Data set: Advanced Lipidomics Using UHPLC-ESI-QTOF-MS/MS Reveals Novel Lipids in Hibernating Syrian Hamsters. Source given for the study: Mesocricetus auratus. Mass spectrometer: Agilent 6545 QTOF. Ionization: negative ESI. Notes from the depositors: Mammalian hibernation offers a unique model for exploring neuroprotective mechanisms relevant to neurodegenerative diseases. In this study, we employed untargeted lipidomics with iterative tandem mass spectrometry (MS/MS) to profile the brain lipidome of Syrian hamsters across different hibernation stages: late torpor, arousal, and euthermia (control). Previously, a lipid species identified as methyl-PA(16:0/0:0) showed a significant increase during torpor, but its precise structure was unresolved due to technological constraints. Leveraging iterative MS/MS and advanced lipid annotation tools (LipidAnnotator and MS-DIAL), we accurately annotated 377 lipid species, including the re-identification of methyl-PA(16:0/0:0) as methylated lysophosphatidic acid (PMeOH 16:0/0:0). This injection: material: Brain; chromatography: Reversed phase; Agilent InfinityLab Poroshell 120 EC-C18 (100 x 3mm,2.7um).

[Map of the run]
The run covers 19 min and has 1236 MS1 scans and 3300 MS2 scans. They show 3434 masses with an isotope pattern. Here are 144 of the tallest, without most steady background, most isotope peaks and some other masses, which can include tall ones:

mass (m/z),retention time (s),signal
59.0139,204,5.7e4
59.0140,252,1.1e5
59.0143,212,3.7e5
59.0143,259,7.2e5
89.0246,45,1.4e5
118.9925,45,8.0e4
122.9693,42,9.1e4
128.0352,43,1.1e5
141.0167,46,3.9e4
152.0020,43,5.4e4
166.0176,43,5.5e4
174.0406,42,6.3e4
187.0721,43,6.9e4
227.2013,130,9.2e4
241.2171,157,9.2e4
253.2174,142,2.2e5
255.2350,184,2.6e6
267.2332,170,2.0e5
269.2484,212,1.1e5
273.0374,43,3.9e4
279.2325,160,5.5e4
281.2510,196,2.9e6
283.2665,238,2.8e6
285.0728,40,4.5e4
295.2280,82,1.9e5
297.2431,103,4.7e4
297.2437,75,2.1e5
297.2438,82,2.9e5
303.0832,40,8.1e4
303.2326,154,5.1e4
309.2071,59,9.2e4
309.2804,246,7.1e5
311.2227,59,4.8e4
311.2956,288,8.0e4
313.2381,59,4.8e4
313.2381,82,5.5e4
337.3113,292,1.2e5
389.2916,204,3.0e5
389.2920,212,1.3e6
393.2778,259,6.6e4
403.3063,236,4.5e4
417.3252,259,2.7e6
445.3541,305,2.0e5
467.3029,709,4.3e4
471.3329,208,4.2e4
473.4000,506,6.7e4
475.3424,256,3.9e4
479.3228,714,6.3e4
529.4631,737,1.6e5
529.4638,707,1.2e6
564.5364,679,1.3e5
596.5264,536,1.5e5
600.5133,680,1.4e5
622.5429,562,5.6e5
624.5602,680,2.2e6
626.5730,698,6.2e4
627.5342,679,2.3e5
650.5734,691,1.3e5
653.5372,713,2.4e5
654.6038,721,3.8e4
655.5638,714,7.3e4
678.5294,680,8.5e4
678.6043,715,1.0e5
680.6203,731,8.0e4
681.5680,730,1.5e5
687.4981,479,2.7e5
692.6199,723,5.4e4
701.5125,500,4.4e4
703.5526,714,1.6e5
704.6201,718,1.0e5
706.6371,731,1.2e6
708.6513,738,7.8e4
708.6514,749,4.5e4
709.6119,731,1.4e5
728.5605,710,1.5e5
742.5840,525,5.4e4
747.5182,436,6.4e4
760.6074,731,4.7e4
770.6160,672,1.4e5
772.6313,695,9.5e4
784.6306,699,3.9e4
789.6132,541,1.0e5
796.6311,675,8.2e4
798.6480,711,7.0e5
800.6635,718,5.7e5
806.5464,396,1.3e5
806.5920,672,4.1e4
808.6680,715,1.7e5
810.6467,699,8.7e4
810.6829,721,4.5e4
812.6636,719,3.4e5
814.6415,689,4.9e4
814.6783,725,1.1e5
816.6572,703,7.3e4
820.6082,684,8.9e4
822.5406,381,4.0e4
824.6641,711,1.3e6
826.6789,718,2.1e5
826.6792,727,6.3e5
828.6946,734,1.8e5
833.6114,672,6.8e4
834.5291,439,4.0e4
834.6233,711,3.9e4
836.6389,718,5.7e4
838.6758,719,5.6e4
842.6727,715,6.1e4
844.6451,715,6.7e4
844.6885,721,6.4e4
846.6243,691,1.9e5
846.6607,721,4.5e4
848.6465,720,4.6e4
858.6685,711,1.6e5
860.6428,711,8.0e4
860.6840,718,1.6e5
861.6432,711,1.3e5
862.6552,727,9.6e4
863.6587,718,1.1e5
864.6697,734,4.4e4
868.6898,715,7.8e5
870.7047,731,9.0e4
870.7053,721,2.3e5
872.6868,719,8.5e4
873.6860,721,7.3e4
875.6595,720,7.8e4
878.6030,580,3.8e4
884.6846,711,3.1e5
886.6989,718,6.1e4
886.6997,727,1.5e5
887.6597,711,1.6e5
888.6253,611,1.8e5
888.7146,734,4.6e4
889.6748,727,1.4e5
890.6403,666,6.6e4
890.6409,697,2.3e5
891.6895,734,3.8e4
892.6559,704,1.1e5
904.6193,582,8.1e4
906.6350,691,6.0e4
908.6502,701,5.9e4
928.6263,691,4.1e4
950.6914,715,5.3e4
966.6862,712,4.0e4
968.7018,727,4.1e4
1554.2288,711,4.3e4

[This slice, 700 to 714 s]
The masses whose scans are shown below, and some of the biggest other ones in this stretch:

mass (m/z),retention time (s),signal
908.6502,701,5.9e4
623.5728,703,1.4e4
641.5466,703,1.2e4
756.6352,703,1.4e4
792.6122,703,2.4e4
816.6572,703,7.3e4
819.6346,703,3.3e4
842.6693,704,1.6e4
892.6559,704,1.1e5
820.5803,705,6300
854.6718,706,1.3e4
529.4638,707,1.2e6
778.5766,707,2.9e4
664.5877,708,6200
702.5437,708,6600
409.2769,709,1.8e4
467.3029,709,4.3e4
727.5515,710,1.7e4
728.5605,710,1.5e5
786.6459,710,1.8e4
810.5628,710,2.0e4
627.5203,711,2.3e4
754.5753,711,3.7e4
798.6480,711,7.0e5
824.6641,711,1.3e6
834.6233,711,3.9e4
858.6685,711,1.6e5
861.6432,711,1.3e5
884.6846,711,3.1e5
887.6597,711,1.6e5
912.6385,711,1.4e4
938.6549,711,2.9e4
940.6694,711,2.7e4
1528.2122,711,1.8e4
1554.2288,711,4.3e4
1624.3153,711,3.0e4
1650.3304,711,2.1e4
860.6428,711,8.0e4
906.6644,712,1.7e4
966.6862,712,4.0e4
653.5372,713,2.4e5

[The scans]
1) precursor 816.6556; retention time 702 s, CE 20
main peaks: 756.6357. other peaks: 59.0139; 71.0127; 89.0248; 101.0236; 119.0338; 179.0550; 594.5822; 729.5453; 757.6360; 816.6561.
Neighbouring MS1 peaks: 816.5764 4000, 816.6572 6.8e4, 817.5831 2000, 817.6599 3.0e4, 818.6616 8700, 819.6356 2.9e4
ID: Ion C46H90NO10-, likely [M+CH3COO]- of C44H87NO8; structure open.
Annotated peaks: 816.6561 = C46H90NO10- (precursor) | 756.6357 = C44H86NO8-

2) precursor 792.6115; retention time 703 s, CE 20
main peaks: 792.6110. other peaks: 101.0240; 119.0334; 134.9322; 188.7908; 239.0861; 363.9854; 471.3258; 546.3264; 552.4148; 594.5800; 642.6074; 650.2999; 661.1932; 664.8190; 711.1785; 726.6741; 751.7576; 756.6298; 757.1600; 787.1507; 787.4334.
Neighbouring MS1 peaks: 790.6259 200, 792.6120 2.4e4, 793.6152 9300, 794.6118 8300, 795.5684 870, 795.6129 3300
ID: Elutes with scan 1, and the two masses fit one molecule, C44H87NO8, as [M+CH3COO]- there and [M+Cl]- here. The ion is then C44H87ClNO8-.

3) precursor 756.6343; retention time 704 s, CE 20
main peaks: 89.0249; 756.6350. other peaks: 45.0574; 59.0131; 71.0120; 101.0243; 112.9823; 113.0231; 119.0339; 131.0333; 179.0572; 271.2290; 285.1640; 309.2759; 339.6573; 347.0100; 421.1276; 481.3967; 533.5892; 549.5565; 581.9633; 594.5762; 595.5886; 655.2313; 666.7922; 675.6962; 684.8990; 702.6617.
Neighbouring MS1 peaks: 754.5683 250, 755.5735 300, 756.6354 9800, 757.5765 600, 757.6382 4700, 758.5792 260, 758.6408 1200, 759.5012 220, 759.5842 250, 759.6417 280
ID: Appears at about the same time as scan 1, and together they fit one molecule, C44H87NO8, as [M+CH3COO]- there and [M-H]- here. So this ion is probably C44H86NO8-.

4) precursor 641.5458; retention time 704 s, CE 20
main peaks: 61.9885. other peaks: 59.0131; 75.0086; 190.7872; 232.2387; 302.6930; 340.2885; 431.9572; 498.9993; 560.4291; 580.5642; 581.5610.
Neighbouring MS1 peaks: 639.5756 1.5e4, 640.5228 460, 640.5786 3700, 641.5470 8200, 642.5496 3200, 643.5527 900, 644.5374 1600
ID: Formula candidates: C37H73N2O6-, score 0.78.

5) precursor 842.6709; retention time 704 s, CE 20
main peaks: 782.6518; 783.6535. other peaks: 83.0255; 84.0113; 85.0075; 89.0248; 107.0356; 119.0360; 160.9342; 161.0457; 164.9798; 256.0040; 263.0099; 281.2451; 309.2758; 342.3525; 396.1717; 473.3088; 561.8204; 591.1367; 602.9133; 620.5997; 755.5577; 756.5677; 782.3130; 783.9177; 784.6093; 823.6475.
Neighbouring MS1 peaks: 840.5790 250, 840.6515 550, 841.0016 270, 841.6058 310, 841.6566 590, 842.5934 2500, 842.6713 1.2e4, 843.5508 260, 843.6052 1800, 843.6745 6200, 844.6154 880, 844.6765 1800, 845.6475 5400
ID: Mass differences fit C2H4O2 to 782.6518. Fragments with one fitting formula: 89.0248 C3H5O3-. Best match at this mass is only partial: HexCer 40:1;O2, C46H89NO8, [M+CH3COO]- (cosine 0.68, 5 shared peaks).

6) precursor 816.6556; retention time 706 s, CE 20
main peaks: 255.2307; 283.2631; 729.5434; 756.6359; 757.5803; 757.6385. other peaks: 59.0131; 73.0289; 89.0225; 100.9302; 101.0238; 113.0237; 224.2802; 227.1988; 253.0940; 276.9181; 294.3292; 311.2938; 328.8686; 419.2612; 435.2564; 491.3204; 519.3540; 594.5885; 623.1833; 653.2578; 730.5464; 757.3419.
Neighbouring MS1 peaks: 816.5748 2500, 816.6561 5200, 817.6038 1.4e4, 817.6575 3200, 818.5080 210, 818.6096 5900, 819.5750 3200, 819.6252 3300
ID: Ion C46H90NO10-, likely [M+CH3COO]- of C44H87NO8; structure open. Class: Sphingolipids.
Annotated peaks: 757.5803 = C43H81O10- | 756.6359 = C44H86NO8- | 519.3540 = C27H51O9- | 491.3204 = C25H47O9- | 311.2938 = C20H39O2- | 283.2631 = C18H35O2- | 113.0237 = C5H5O3- | 101.0238 = C4H5O3- | 73.0289 = C3H5O2- | 59.0131 = C2H3O2-

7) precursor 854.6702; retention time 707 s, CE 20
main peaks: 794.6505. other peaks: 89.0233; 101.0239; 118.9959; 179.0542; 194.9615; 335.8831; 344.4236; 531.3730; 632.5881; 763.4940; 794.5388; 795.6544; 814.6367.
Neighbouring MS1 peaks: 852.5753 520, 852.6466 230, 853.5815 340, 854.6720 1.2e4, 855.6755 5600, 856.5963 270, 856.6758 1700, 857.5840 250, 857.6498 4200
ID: The ion is C49H92NO10-.
Annotated peaks: 794.6505 = C47H88NO8- | 101.0239 = C4H5O3- | 89.0233 = C3H5O3-

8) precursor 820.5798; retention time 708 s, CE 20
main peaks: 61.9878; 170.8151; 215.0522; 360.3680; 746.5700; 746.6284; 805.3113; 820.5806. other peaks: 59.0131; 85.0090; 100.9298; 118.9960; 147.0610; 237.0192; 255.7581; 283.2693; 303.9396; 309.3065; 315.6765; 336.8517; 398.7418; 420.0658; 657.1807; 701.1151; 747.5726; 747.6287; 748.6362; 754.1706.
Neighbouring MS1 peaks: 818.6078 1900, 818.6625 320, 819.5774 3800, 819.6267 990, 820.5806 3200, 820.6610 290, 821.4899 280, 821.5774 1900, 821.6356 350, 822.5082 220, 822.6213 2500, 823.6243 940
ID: Fragments with one fitting formula: 59.0131 C2H3O2-.

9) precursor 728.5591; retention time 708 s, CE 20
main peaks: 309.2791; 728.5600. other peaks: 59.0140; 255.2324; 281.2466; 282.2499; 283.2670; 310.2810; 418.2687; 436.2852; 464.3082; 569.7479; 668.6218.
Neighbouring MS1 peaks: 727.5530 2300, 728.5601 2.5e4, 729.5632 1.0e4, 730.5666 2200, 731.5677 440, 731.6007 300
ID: [M-H]- of PE O-36:2, C41H80NO7P.
Annotated peaks: 728.5600 = C41H79NO7P- (precursor) | 309.2791 = C20H37O2- | 59.0140 = C2H3O2-

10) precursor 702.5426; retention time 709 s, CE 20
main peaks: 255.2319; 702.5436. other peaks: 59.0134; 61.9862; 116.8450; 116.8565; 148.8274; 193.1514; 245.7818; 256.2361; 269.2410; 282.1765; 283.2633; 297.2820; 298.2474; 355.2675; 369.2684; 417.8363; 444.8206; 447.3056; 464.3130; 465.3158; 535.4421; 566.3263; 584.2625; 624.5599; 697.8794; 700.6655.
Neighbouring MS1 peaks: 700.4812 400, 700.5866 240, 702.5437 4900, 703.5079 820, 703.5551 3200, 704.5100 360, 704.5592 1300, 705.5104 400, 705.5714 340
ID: Tentatively the lipid PE O-34:1 (C39H78NO7P, [M-H]-).
Annotated peaks: 702.5436 = C39H77NO7P- (precursor) | 464.3130 = C23H47NO6P- | 283.2633 = C18H35O2- | 255.2319 = C16H31O2- | 59.0134 = C2H3O2-

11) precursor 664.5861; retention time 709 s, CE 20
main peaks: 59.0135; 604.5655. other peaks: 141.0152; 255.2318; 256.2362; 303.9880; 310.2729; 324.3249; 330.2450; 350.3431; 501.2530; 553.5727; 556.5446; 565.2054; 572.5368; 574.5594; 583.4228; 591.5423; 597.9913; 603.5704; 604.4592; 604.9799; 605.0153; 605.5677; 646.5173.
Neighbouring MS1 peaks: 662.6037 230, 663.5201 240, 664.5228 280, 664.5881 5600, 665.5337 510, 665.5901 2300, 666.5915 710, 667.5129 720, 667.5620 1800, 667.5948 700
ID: The ion is C41H78NO5-.
Annotated peaks: 604.5655 = C39H74NO3- | 350.3431 = C23H44NO- | 59.0135 = C2H3O2-

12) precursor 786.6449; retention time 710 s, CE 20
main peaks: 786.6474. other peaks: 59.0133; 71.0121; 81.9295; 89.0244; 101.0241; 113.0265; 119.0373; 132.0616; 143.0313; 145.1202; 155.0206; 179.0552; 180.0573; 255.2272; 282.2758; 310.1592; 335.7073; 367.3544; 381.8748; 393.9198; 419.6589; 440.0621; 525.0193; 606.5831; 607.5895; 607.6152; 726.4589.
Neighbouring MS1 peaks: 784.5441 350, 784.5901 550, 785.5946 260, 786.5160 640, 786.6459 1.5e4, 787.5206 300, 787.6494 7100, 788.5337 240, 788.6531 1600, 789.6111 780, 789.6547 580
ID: Best ion formula, uncertain: C45H88NO9-.
Annotated peaks: 786.6474 = C45H88NO9- (precursor) | 607.6152 = C44H79- | 606.5831 = C39H76NO3- | 179.0552 = C6H11O6- | 119.0373 = C7H5NO-• | 101.0241 = C4H5O3- | 89.0244 = C3H5O3- | 59.0133 = C2H3O2-

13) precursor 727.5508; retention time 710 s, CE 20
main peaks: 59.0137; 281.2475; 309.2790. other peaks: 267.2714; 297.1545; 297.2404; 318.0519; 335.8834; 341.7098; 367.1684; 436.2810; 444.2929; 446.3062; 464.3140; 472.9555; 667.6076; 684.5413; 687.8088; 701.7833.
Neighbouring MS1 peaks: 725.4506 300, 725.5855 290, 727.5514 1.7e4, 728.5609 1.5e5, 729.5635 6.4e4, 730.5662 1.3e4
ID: Fragments with one fitting formula: 59.0137 C2H3O2-.

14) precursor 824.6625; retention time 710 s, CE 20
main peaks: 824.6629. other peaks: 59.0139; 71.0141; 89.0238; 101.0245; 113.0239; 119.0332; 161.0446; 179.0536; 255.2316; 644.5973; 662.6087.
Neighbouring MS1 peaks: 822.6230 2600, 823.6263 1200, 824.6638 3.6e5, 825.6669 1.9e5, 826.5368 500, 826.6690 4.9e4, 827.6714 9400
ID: Ion C48H90NO9-, likely [M-H]- of C48H91NO9; structure open.
Annotated peaks: 824.6629 = C48H90NO9- (precursor) | 662.6087 = C42H80NO4- | 644.5973 = C42H78NO3- | 255.2316 = C16H31O2- | 161.0446 = C6H9O5- | 113.0239 = C5H5O3- | 101.0245 = C4H5O3- | 89.0238 = C3H5O3- | 71.0141 = C3H3O2- | 59.0139 = C2H3O2-

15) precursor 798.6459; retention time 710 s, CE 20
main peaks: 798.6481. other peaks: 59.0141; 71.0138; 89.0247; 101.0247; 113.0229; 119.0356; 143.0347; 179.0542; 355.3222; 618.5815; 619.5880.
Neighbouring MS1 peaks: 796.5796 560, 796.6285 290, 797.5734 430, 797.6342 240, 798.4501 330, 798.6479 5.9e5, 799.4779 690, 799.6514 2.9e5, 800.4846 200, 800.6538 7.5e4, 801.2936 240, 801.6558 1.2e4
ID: The ion is C46H88NO9-.
Annotated peaks: 798.6481 = C46H88NO9- (precursor) | 618.5815 = C40H76NO3- | 355.3222 = C22H43O3- | 143.0347 = C6H7O4- | 119.0356 = C4H7O4- | 101.0247 = C4H5O3- | 89.0247 = C3H5O3- | 71.0138 = C3H3O2- | 59.0141 = C2H3O2-

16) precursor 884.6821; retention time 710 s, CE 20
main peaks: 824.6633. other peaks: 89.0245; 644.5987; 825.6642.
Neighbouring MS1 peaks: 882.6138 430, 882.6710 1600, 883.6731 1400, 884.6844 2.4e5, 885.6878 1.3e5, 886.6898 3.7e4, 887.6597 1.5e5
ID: Elutes with scan 14, and the two masses fit one molecule, C48H91NO9, as [M-H]- there and [M+CH3COO]- here. Likely the lipid HexCer 42:2;O3 (C48H91NO9, [M+CH3COO]-).
Annotated peaks: 824.6633 = C48H90NO9-

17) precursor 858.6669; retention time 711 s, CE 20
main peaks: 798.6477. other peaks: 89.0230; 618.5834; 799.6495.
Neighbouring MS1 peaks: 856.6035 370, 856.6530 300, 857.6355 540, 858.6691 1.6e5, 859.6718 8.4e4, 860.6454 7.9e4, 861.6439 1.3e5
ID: Elutes with scan 15, and the two masses fit one molecule, C46H89NO9, as [M-H]- there and [M+CH3COO]- here. The ion is then C48H92NO11-.
Annotated peaks: 798.6477 = C46H88NO9-

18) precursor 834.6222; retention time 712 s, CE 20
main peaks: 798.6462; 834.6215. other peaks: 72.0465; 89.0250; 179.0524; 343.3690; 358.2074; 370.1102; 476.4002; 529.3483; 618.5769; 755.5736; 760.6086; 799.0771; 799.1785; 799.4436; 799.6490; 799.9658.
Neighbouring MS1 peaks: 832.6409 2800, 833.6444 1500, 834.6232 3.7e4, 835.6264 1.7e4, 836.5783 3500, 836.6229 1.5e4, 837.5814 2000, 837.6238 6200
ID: Elutes with scan 17, and together they fit one molecule, C46H89NO9, as [M+CH3COO]- there and [M+Cl]- here. Likely the lipid HexCer 40:1;O3 (C46H89NO9, [M+Cl]-). This ion alone may not settle the call.
Annotated peaks: 834.6215 = C46H89ClNO9- (precursor) | 798.6462 = C46H88NO9- | 529.3483 = C26H54ClO8- | 89.0250 = C3H5O3-

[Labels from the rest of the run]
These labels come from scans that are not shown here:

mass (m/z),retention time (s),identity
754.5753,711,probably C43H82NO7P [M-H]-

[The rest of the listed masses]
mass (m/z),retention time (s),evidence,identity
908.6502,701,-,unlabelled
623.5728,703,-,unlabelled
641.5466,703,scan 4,unlabelled
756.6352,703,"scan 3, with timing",probably [M-H]- of the molecule that gives 816.6572 (C44H87NO8)
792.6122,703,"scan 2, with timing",probably [M+Cl]- of the molecule that gives 816.6572 (C44H87NO8)
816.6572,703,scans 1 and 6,probably C44H87NO8 [M+CH3COO]-
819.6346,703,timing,probably [M+NO3]- of the molecule that gives 816.6572 (C44H87NO8)
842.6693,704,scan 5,unlabelled
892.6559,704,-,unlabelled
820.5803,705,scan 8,unlabelled
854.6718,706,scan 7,C49H92NO10-
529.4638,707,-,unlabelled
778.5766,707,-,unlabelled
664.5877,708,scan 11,C41H78NO5-
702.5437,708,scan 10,"tentatively PE O-34:1, C39H78NO7P [M-H]-"
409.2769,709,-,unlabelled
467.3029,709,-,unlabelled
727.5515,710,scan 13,unlabelled
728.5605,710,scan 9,"PE O-36:2, C41H80NO7P [M-H]-"
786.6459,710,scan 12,tentatively C45H88NO9-
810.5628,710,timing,probably [M-H+CH3COONa]- of the molecule that gives 728.5605 (PE O-36:2)
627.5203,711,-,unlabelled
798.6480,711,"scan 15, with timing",probably [M-H]- of the molecule that gives 834.6233 (likely HexCer 40:1;O3)
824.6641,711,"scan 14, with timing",probably [M-H]- of the molecule that gives 884.6846 (likely HexCer 42:2;O3)
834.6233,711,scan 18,"likely HexCer 40:1;O3, C46H89NO9 [M+Cl]-"
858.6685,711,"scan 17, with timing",probably [M+CH3COO]- of the molecule that gives 834.6233 (likely HexCer 40:1;O3)
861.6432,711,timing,probably [M+NO3]- of the molecule that gives 834.6233 (likely HexCer 40:1;O3)
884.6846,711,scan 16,"likely HexCer 42:2;O3, C48H91NO9 [M+CH3COO]-"
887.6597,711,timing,probably [M+NO3]- of the molecule that gives 884.6846 (likely HexCer 42:2;O3)
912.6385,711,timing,probably [M+CF3COO]- of the molecule that gives 834.6233 (likely HexCer 40:1;O3)
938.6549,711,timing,probably [M+CF3COO]- of the molecule that gives 884.6846 (likely HexCer 42:2;O3)
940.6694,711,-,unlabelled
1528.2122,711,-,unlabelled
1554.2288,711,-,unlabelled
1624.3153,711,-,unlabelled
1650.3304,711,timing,probably [2M-H]- of the molecule that gives 884.6846 (likely HexCer 42:2;O3)
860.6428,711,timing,probably [M+Cl]- of the molecule that gives 884.6846 (likely HexCer 42:2;O3)
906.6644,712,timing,probably [M-H+CH3COONa]- of the molecule that gives 884.6846 (likely HexCer 42:2;O3)
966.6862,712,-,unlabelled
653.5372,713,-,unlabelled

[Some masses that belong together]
- At 703 s, 4 masses probably come from one molecule, C44H87NO8: 816.6572 [M+CH3COO]-, 756.6352 [M-H]-, 792.6122 [M+Cl]- and 819.6346 [M+NO3]-.
- At 710 s, 2 masses probably come from one molecule, PE O-36:2 (C41H80NO7P): 728.5605 [M-H]- and 810.5628 [M-H+CH3COONa]-.
- At 711 s, 7 masses probably come from one molecule, likely HexCer 42:2;O3 (C48H91NO9): 884.6846 [M+CH3COO]-, 824.6641 [M-H]-, 860.6428 [M+Cl]-, 887.6597 [M+NO3]-, 906.6644 [M-H+CH3COONa]-, 938.6549 [M+CF3COO]- and 1650.3304 [2M-H]-.
- At 711 s, 5 masses probably come from one molecule, likely HexCer 40:1;O3 (C46H89NO9): 834.6233 [M+Cl]-, 798.6480 [M-H]-, 858.6685 [M+CH3COO]-, 861.6432 [M+NO3]- and 912.6385 [M+CF3COO]-.